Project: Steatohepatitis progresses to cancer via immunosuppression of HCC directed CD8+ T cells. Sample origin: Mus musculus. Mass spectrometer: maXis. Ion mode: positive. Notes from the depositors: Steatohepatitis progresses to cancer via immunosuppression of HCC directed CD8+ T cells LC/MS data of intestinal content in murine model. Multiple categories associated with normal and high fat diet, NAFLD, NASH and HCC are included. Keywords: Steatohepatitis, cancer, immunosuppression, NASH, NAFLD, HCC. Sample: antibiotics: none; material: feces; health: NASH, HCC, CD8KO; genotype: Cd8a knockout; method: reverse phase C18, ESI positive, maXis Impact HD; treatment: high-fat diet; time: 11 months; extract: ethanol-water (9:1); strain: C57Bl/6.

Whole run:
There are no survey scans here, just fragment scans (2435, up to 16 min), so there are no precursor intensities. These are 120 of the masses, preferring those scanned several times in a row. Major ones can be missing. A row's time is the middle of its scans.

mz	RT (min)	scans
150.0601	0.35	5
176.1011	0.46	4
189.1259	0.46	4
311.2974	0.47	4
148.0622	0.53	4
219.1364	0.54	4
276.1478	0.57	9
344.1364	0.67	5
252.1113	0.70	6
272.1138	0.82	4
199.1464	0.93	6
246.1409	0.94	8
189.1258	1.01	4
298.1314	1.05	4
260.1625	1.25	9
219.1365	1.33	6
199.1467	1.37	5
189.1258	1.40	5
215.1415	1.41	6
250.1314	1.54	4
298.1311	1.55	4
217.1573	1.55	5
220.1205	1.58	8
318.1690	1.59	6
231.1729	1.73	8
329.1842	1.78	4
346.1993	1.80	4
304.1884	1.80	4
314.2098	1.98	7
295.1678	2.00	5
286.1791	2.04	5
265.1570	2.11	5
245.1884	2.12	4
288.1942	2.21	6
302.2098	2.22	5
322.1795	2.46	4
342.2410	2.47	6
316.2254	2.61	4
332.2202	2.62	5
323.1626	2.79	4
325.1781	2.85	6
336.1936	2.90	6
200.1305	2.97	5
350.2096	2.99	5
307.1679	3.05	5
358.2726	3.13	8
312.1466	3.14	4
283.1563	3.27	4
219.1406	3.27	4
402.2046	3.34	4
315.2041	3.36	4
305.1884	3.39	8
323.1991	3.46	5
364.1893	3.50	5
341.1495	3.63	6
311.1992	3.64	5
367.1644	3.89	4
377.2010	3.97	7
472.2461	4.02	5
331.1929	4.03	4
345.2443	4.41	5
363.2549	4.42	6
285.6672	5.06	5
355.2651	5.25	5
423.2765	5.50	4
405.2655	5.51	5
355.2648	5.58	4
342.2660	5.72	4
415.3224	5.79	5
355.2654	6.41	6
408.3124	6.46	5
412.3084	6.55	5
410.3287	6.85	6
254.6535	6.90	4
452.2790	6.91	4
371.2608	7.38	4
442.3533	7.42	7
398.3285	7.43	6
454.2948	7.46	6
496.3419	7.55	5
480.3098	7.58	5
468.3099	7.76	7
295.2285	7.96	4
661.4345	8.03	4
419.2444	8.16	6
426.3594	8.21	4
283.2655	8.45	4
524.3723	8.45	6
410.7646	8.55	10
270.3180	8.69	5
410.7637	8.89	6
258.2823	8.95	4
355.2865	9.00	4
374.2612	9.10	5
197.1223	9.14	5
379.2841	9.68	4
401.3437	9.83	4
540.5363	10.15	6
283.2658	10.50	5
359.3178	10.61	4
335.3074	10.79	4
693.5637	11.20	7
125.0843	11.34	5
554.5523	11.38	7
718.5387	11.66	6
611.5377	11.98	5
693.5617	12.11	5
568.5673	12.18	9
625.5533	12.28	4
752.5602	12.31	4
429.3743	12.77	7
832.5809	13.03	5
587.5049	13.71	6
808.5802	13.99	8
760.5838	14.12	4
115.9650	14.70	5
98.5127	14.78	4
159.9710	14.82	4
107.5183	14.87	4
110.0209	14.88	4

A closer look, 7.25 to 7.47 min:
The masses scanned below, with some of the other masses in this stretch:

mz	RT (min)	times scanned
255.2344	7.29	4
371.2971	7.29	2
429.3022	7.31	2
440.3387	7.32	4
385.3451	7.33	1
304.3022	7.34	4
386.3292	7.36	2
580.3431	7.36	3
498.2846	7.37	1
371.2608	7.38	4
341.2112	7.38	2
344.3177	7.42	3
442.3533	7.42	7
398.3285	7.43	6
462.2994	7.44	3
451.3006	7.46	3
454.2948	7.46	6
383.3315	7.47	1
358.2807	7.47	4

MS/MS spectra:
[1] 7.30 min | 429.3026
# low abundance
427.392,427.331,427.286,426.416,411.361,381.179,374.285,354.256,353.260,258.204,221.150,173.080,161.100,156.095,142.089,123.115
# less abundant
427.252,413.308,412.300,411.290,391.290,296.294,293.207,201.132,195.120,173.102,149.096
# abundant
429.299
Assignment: Composition C27H41O4+; not identified further. This scan alone may not settle the call.

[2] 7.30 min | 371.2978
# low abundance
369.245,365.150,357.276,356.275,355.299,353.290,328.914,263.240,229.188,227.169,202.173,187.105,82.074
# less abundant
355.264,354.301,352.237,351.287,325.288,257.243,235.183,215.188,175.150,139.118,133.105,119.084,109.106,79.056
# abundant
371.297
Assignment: Tentative composition C25H39O2+. This scan alone may not settle the call. Some main peaks are unassigned, so the spectrum may be mixed.

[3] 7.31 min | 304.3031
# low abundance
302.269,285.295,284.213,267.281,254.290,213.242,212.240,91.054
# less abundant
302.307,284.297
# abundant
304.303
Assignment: Tentative composition C21H38N+. This scan alone may not settle the call.

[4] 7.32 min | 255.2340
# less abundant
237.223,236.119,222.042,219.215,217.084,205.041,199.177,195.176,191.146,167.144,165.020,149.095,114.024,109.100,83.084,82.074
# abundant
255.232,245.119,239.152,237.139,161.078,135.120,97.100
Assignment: Tentative composition C16H31O2+. This scan alone may not settle the call. Some main peaks are unassigned, so the spectrum may be mixed.

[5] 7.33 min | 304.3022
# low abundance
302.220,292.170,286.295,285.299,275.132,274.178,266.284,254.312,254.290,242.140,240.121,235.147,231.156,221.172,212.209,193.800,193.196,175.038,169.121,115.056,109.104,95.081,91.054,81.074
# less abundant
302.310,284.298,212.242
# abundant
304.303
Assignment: Tentative composition C21H38N+. This scan alone may not settle the call.

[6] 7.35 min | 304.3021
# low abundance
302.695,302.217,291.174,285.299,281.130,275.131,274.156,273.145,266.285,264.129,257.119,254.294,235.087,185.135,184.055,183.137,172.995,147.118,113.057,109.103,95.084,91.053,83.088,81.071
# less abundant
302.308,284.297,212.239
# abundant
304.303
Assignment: [M]+ of C21H38N: Benzododecinium, CCCCCCCCCCCC[N+](C)(C)Cc1ccccc1, or an isomer much like it.

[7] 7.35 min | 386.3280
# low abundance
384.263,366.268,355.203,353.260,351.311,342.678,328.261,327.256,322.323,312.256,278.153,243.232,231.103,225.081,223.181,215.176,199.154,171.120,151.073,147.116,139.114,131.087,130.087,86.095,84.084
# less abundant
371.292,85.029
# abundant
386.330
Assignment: Tentative composition C22H44NO4+. This scan alone may not settle the call.

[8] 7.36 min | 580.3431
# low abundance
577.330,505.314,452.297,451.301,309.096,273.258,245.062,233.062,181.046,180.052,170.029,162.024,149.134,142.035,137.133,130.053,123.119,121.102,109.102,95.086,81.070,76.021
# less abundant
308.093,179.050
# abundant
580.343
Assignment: Tentatively CC(C)=CCCC(C)=CCCC(C)=CCCC(C)=CCSCC(NC(=O)CCC(N)C(=O)O)C(=O)NCC(=O)O or a related isomer (C30H49N3O6S, [M+H]+).
Peaks: 580.343: C30H50N3O6S+ precursor; 505.314: C28H45N2O4S+ (C2H5NO2 lost); 451.301: C25H43N2O3S+ (C5H7NO3 lost); 170.029: C7H8NO2S+; 162.024: C5H8NO3S+; 149.134: C11H17+; 137.133: C10H17+; 130.053: C5H8NO3+; 123.119: C9H15+; 121.102: C9H13+; 109.102: C8H13+; 95.086: C7H11+; 81.070: C6H9+; 76.021: C2H6NS+

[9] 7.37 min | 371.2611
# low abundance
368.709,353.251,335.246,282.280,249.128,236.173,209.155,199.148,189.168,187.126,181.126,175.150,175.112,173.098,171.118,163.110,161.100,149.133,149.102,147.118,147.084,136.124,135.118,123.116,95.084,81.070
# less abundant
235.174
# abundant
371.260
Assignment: Tentative composition C24H35O3+.
Peaks: 371.260: C24H35O3+ precursor; 353.251: C24H33O2+ (H2O lost); 235.174: C15H23O2+ (C9H12O lost); 209.155: C13H21O2+ (C11H14O lost); 199.148: C15H19+ (C9H16O3 lost); 175.150: C13H19+ (C11H16O3 lost); 175.112: C12H15O+ (C12H20O2 lost); 173.098: C12H13O+ (C12H22O2 lost); 171.118: C13H15+; 149.133: C11H17+; 147.118: C11H15+; 135.118: C10H15+; 81.070: C6H9+

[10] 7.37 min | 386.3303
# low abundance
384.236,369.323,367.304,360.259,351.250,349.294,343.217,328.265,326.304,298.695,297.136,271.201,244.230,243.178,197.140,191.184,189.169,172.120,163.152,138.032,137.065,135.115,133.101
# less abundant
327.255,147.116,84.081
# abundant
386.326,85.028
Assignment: Tentative composition C22H44NO4+. This scan alone may not settle the call.
Peaks: 386.326: C22H44NO4+ precursor; 327.255: C19H35O4+ (C3H9N lost); 326.304: C20H40NO2+ (C2H4O2 lost); 244.230: C14H30NO2+ (C8H14O2 lost); 147.116: C11H15+; 133.101: C10H13+; 85.028: C4H5O2+; 84.081: C5H10N+

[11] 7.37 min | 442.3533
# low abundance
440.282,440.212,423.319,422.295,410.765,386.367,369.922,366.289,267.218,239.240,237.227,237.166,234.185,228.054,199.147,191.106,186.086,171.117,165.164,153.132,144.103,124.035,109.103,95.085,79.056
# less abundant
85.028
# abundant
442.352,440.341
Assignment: Tentative composition C25H48NO5+. This scan alone may not settle the call.

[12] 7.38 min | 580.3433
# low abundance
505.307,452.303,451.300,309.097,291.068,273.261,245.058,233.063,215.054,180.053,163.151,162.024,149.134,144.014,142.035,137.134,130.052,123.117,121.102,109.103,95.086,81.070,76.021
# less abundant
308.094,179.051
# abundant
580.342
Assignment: Tentatively CC(C)=CCCC(C)=CCCC(C)=CCCC(C)=CCSCC(NC(=O)CCC(N)C(=O)O)C(=O)NCC(=O)O or a related isomer (C30H49N3O6S, [M+H]+).
Peaks: 580.342: C30H50N3O6S+ precursor; 505.307: C29H45O5S+ (CH5N3O lost); 215.054: C13H11OS+; 162.024: C5H8NO3S+; 149.134: C11H17+; 144.014: C5H6NO2S+; 137.134: C10H17+; 130.052: C5H8NO3+; 123.117: C9H15+; 121.102: C9H13+; 109.103: C8H13+; 95.086: C7H11+; 81.070: C6H9+; 76.021: C2H6NS+

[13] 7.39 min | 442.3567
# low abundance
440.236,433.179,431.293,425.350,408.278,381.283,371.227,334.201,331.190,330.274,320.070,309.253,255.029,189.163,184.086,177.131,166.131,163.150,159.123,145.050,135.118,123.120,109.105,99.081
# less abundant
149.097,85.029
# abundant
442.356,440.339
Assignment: Tentative composition C25H48NO5+. This scan alone may not settle the call.

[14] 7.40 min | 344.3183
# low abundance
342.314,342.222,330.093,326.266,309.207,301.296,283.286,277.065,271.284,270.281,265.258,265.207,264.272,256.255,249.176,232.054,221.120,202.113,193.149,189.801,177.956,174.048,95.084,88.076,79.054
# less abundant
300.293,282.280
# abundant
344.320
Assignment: Tentative composition C20H42NO3+.
Peaks: 300.293: C18H38NO2+ (C2H4O lost); 282.280: C18H36NO+ (C2H6O2 lost); 270.281: C17H36NO+ (C3H6O2 lost); 265.258: C18H33O+; 264.272: C18H34N+; 88.076: C4H10NO+; 79.054: C6H7+

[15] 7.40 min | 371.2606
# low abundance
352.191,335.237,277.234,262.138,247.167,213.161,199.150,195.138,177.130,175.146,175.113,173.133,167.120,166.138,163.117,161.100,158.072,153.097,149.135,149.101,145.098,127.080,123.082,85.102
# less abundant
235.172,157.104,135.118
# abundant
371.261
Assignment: Composition C24H35O3+; not identified further. This scan alone may not settle the call.

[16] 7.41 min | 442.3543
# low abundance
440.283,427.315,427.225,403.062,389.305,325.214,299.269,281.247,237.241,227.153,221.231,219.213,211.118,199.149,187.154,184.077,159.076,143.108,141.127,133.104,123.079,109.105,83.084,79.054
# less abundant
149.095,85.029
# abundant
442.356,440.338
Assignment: Tentative composition C25H48NO5+. This scan alone may not settle the call.

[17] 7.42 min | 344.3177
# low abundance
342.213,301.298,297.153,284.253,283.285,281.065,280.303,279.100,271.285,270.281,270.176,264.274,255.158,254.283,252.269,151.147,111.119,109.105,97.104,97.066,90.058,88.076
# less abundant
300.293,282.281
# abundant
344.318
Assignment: Likely formula C20H41NO3 ([M+H]+, ion C20H42NO3+).
Candidates for C20H41NO3 [M+H]+, with the chance of each: 4-(hydroxymethyl)-2-methyl-6-tetradecyl-1,3-oxazinan-5-ol, CCCCCCCCCCCCCCC1OC(C)NC(CO)C1O, p=0.10; other, p=0.90
Peaks: 344.318: C20H42NO3+ precursor; 300.293: C18H38NO2+ (C2H4O lost); 282.281: C18H36NO+ (C2H6O2 lost); 280.303: C19H38N+ (CH2O2 + H2O lost); 270.281: C17H36NO+ (C3H6O2 lost); 252.269: C17H34N+ (C3H8O3 lost); 111.119: C8H15+; 97.104: C7H13+; 97.066: C6H9O+; 88.076: C4H10NO+

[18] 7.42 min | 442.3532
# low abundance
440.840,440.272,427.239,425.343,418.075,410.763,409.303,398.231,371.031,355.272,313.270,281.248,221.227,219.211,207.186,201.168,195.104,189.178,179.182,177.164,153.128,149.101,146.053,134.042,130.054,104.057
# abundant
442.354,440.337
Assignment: Tentative composition C25H48NO5+. This scan alone may not settle the call.

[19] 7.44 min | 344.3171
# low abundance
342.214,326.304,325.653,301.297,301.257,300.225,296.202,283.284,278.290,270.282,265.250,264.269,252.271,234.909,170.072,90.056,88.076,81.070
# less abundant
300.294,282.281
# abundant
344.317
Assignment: Composition C20H42NO3+; not identified further.
Candidates for C20H41NO3 [M+H]+, with the chance of each: 4-(hydroxymethyl)-2-methyl-6-tetradecyl-1,3-oxazinan-5-ol, CCCCCCCCCCCCCCC1OC(C)NC(CO)C1O, p=0.10; other, p=0.90
Peaks: 344.317: C20H42NO3+ precursor; 300.294: C18H38NO2+ (C2H4O lost); 282.281: C18H36NO+ (C2H6O2 lost); 278.290: C19H36N+; 270.282: C17H36NO+ (C3H6O2 lost); 264.269: C18H34N+; 252.271: C17H34N+ (C3H8O3 lost); 90.056: C3H8NO2+; 88.076: C4H10NO+; 81.070: C6H9+

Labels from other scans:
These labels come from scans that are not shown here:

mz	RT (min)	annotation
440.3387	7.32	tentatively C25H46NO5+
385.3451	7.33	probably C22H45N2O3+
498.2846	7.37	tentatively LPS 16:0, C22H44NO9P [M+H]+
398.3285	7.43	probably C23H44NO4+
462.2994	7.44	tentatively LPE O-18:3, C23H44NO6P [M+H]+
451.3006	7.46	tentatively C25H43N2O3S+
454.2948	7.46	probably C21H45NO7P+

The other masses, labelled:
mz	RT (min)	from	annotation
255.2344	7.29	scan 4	tentatively C16H31O2+ (the spectrum may be mixed)
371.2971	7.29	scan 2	tentatively C25H39O2+ (the spectrum may be mixed)
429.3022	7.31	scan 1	probably C27H41O4+
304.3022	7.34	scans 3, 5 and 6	likely Benzododecinium or an isomer, C21H38N [M]+, usually a lab contaminant
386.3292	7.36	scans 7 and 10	tentatively C22H44NO4+
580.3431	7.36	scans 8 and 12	tentatively CC(C)=CCCC(C)=CCCC(C)=CCCC(C)=CCSCC(NC(=O)CCC(N)C(=O)O)C(=O)NCC(=O)O or an isomer, C30H49N3O6S [M+H]+
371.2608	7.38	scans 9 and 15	tentatively C24H35O3+
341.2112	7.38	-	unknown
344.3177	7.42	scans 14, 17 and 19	probably C20H41NO3 [M+H]+
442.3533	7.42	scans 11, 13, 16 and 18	tentatively C25H48NO5+
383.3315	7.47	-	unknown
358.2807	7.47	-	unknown